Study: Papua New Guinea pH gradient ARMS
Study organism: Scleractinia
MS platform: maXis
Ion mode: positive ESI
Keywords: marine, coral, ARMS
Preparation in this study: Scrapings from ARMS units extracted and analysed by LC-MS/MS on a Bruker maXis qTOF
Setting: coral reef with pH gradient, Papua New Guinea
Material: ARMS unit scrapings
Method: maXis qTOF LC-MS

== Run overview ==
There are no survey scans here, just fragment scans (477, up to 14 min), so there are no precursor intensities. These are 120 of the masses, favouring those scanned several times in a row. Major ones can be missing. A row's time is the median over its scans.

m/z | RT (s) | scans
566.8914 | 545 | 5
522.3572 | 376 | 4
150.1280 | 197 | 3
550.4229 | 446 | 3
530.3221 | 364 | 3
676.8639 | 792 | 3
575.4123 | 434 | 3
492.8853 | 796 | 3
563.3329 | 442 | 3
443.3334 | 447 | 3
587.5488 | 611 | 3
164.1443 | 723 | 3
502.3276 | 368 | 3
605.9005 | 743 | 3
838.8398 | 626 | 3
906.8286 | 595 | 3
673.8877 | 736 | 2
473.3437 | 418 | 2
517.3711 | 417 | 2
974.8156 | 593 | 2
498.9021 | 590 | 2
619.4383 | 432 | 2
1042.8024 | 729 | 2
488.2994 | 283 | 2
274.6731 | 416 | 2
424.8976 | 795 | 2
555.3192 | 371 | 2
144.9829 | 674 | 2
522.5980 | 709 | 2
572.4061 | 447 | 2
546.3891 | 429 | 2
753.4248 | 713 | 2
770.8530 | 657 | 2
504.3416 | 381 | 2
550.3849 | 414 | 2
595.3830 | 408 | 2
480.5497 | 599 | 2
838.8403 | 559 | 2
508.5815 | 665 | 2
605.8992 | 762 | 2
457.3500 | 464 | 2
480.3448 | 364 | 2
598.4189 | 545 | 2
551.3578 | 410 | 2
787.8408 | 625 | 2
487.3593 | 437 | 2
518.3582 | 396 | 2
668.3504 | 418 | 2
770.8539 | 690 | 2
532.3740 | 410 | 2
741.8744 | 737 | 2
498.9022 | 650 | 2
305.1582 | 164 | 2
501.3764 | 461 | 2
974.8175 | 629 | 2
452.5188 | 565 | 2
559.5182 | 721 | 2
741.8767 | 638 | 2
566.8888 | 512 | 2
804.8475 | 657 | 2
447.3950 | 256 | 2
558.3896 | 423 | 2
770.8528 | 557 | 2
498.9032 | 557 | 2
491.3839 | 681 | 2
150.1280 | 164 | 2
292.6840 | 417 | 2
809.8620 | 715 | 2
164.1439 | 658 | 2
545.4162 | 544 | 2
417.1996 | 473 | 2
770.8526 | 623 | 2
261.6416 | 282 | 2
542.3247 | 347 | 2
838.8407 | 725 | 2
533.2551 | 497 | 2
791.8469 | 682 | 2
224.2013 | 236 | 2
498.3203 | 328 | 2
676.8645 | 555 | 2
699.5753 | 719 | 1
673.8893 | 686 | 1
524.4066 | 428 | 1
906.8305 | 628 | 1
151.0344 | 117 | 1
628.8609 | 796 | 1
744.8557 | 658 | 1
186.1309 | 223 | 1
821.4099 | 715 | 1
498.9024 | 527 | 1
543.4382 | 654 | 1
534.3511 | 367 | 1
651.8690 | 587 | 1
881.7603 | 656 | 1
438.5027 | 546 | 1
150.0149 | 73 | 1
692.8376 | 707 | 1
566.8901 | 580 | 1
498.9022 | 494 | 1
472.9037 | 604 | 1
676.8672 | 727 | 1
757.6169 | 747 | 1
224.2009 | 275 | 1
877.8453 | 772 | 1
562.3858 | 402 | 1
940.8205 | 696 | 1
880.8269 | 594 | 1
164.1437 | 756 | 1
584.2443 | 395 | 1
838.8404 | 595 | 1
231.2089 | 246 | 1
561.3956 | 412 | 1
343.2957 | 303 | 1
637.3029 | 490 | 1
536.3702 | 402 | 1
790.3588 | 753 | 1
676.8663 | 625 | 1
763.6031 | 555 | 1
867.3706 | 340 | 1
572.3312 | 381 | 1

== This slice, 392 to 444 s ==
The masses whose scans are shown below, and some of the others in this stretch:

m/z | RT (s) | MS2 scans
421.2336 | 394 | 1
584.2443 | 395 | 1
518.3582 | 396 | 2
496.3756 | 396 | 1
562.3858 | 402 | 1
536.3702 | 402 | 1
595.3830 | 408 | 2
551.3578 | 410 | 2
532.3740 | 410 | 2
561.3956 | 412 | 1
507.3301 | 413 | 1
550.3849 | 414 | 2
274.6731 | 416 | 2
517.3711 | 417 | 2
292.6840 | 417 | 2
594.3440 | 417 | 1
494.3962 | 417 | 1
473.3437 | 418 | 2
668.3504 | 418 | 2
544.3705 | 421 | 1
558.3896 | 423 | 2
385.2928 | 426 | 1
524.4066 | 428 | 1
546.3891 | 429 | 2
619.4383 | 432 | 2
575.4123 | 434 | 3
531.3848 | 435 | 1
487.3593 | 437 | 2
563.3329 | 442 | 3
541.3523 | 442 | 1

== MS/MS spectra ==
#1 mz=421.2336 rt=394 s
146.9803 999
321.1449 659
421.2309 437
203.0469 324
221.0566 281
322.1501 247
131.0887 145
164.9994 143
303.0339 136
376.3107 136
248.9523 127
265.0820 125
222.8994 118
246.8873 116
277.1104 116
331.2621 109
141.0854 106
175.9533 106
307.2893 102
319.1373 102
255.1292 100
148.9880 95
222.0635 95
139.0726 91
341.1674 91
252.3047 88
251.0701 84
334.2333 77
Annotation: Tentatively Tri(butoxyethyl)phosphate, CCCCOCCOP(=O)(OCCOCCCC)OCCOCCCC (C18H39O7P, [M+Na]+). Confidence 0.62.
Structure candidates for C18H39O7P [M+Na]+, most likely first: Tri(butoxyethyl)phosphate, CCCCOCCOP(=O)(OCCOCCCC)OCCOCCCC, p=67%; other, p=33%
Annotated peaks: 139.0726 C6H12NaO2+; 146.9803 C2H5NaO4P+; 265.0820 C8H19NaO6P+; 321.1449 C12H27NaO6P+; 341.1674 C14H30O7P+ (C4H9Na lost); 421.2309 C18H39NaO7P+ precursor

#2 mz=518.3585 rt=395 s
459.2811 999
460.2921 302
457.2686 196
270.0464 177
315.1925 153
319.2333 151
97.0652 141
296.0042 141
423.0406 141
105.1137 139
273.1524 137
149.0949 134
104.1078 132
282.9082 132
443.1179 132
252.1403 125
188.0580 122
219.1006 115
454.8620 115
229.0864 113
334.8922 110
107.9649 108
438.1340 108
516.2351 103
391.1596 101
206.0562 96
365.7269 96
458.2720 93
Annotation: Ion formula C25H54NNaO6P+; adduct and structure open. This scan alone may not settle the call.

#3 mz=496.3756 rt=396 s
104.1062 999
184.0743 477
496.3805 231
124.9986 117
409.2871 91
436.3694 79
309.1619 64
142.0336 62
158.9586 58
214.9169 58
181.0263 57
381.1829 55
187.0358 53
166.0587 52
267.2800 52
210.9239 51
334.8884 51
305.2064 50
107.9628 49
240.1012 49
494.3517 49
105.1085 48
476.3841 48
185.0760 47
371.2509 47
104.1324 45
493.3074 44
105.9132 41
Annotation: C25H55NO6P+; most likely C25H54NO6P as [M+H]+. No structure assigned. Confidence 0.80.
Annotated peaks: 104.1062 C5H14NO+; 124.9986 C2H6O4P+; 187.0358 C4H12O6P+; 371.2509 C17H40O6P+; 496.3805 C25H55NO6P+ precursor

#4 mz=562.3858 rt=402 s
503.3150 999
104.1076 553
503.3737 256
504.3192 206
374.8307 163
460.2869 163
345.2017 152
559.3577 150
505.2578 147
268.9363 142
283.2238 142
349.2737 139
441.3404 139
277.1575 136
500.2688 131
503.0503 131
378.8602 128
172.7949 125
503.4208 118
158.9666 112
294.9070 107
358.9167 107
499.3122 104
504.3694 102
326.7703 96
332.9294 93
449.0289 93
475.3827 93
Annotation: C27H58NNaO7P+; most likely C27H58NO7P as [M+Na]+. No structure assigned. This ion alone may not settle the call. Confidence 0.90.
Annotated peaks: 104.1076 C5H14NO+; 345.2017 C14H34O7P+; 503.3150 C24H49NaO7P+ (C3H9N lost)

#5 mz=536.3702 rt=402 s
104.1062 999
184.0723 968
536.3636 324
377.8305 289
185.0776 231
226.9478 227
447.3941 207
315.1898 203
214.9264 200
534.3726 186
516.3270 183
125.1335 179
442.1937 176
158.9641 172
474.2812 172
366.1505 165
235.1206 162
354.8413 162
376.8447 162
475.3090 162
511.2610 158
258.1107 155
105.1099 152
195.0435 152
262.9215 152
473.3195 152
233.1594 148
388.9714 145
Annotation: Tentatively the lipid LPC 19:1 (C27H54NO7P, [M+H]+).

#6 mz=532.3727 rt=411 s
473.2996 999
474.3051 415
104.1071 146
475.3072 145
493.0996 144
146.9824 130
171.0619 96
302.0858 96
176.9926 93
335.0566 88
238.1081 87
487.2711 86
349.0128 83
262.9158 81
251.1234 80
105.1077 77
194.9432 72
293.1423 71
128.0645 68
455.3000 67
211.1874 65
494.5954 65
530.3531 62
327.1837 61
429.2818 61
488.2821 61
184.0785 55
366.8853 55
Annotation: Tentatively the lipid LPC O-18:0 (C26H56NO6P, [M+Na]+). Confidence 0.57.
Annotated peaks: 104.1071 C5H14NO+; 473.2996 C23H47NaO6P+ (C3H9N lost)

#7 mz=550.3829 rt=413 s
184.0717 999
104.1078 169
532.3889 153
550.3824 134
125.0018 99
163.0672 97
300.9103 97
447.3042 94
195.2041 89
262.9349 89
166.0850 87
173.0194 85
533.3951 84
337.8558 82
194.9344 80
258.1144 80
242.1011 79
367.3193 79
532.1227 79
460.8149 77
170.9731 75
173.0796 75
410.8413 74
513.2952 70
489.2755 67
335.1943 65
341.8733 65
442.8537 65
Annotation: Tentative composition C28H57NO7P+. Confidence 0.81.
Annotated peaks: 104.1078 C5H14NO+; 166.0850 C9H12NO2+; 173.0194 C3H10O6P+; 173.0796 C8H13O4+; 184.0717 C5H15NO4P+; 335.1943 C16H32O5P+; 367.3193 C23H43O3+; 447.3042 C27H44O3P+; 550.3824 C28H57NO7P+ precursor

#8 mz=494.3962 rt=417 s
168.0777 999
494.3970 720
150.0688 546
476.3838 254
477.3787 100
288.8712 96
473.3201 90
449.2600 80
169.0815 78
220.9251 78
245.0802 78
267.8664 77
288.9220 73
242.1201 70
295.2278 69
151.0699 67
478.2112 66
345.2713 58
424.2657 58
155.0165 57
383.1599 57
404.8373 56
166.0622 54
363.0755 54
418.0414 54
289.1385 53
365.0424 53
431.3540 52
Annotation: Tentative composition C26H57NO5P+. This scan alone may not settle the call. Confidence 0.80.
Annotated peaks: 166.0622 C5H13NO3P+; 168.0777 C5H15NO3P+; 476.3838 C26H55NO4P+ (H2O lost); 494.3970 C26H57NO5P+ precursor

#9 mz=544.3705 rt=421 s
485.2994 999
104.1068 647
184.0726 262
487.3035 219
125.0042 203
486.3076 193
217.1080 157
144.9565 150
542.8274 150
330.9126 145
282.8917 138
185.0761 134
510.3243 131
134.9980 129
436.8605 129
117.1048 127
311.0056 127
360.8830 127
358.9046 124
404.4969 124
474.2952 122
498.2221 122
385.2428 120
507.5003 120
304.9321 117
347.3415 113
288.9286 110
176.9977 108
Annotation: Tentatively the lipid LPC O-19:1 (C27H56NO6P, [M+Na]+).

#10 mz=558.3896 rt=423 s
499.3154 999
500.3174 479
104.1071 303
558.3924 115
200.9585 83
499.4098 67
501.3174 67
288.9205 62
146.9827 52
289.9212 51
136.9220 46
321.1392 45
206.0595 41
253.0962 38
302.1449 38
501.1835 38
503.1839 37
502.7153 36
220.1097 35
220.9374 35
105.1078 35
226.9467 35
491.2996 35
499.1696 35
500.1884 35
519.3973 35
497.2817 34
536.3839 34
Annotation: C28H58NNaO6P+; most likely C28H58NO6P as [M+Na]+. No structure assigned. Confidence 0.85.
Annotated peaks: 104.1071 C5H14NO+; 321.1392 C12H27NaO6P+; 499.3154 C25H49NaO6P+ (C3H9N lost); 558.3924 C28H58NNaO6P+ precursor

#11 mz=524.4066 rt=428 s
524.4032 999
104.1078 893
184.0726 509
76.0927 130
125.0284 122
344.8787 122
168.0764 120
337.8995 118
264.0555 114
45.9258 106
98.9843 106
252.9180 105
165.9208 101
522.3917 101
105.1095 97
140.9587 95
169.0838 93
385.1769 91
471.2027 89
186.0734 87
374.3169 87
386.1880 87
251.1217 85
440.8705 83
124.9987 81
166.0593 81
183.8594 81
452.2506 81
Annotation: Tentative composition C27H59NO6P+. Confidence 0.85.
Structure candidates for C27H58NO6P [M+H]+, most likely first: Edelfosine, CCCCCCCCCCCCCCCCCCOCC(COP(=O)([O-])OCC[N+](C)(C)C)OC, p=46%; PC(O-1:0/O-18:0), CCCCCCCCCCCCCCCCCCOC(COC)COP(=O)([O-])OCC[N+](C)(C)C, p=4%; other, p=50%
Annotated peaks: 98.9843 H4O4P+; 104.1078 C5H14NO+; 124.9987 C2H6O4P+; 140.9587 CH2O6P+; 168.0764 C5H15NO3P+; 169.0838 C9H13O3+; 184.0726 C5H15NO4P+; 524.4032 C27H59NO6P+ precursor

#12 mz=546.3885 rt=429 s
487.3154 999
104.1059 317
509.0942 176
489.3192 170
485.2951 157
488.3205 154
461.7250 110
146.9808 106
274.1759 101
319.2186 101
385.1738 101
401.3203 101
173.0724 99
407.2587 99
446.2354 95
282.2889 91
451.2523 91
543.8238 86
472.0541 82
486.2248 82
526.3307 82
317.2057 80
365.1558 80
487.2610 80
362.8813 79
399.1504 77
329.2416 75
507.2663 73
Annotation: C27H58NNaO6P+; most likely C27H58NO6P as [M+Na]+. No structure assigned. Confidence 0.90.
Structure candidates for C27H58NO6P [M+Na]+, most likely first: Edelfosine, CCCCCCCCCCCCCCCCCCOCC(COP(=O)([O-])OCC[N+](C)(C)C)OC, p=46%; PC(O-1:0/O-18:0), CCCCCCCCCCCCCCCCCCOC(COC)COP(=O)([O-])OCC[N+](C)(C)C, p=5%; other, p=49%
Annotated peaks: 104.1059 C5H14NO+; 146.9808 C2H5NaO4P+; 407.2587 C20H40O6P+; 487.3154 C24H49NaO6P+ (C3H9N lost)

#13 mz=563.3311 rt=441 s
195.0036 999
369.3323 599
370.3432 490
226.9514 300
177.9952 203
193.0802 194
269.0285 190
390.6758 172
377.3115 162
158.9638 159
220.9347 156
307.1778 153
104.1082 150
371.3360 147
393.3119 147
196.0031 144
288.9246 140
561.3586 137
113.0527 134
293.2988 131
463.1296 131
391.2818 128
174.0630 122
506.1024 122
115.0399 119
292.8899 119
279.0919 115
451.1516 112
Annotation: Tentative composition C26H53NaO9P+. This scan alone may not settle the call.

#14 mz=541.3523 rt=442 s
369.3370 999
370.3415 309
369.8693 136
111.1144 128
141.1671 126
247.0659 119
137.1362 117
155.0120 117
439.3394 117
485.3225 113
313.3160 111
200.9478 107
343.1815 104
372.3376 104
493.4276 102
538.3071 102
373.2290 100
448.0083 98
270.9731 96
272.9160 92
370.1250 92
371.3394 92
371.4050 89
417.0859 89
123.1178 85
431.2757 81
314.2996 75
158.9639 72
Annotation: Tentatively the lipid LPG 20:0 (C26H53O9P, [M+H]+). Confidence 0.58.
Annotated peaks: 123.1178 C9H15+; 369.3370 C23H45O3+; 431.2757 C19H44O8P+; 439.3394 C26H47O5+; 485.3225 C23H50O8P+ (C3H4O lost)

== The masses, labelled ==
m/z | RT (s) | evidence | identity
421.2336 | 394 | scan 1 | tentatively Tri(butoxyethyl)phosphate, C18H39O7P [M+Na]+, usually a lab contaminant
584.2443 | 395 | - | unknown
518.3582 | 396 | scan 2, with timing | probably [M+Na]+ of the molecule that gives 496.3756 (C25H54NO6P)
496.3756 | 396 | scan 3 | probably C25H54NO6P [M+H]+
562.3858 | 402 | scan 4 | probably C27H58NO7P [M+Na]+
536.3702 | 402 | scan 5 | tentatively LPC 19:1, C27H54NO7P [M+H]+
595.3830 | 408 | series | probably a PEG-type polymer or detergent, one of a series 44.026 Da apart in neutral mass
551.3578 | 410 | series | probably a PEG-type polymer or detergent, one of a series 44.026 Da apart in neutral mass
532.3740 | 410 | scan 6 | tentatively LPC O-18:0, C26H56NO6P [M+Na]+
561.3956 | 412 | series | probably a PEG-type polymer or detergent, one of a series 44.026 Da apart in neutral mass
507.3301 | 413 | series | probably a PEG-type polymer or detergent, one of a series 44.026 Da apart in neutral mass
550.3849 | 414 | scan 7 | tentatively C28H57NO7P+
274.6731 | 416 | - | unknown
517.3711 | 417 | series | probably a PEG-type polymer or detergent, one of a series 44.026 Da apart in neutral mass
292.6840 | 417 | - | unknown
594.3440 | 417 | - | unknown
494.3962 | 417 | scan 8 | tentatively C26H57NO5P+
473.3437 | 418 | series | probably a PEG-type polymer or detergent, one of a series 44.026 Da apart in neutral mass
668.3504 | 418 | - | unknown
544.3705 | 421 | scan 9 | tentatively LPC O-19:1, C27H56NO6P [M+Na]+
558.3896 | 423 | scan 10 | probably C28H58NO6P [M+Na]+
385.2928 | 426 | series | probably a PEG-type polymer or detergent, one of a series 44.026 Da apart in neutral mass
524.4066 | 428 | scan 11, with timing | probably [M+H]+ of the molecule that gives 546.3891 (C27H58NO6P)
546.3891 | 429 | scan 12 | probably C27H58NO6P [M+Na]+
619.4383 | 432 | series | probably a PEG-type polymer or detergent, one of a series 44.026 Da apart in neutral mass
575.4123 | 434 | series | probably a PEG-type polymer or detergent, one of a series 44.026 Da apart in neutral mass
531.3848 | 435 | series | probably a PEG-type polymer or detergent, one of a series 44.026 Da apart in neutral mass
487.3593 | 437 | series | probably a PEG-type polymer or detergent, one of a series 44.026 Da apart in neutral mass
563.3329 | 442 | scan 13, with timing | probably [M+Na]+ of the molecule that gives 541.3523 (tentatively LPG 20:0)
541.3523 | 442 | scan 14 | tentatively LPG 20:0, C26H53O9P [M+H]+

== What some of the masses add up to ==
- At 396 s, 2 masses probably come from one molecule, C25H54NO6P: 496.3756 [M+H]+ and 518.3582 [M+Na]+.
- At 429 s, 2 masses probably come from one molecule, C27H58NO6P: 546.3891 [M+Na]+ and 524.4066 [M+H]+.
- At 442 s, 2 masses probably come from one molecule, tentatively LPG 20:0 (C26H53O9P): 541.3523 [M+H]+ and 563.3329 [M+Na]+.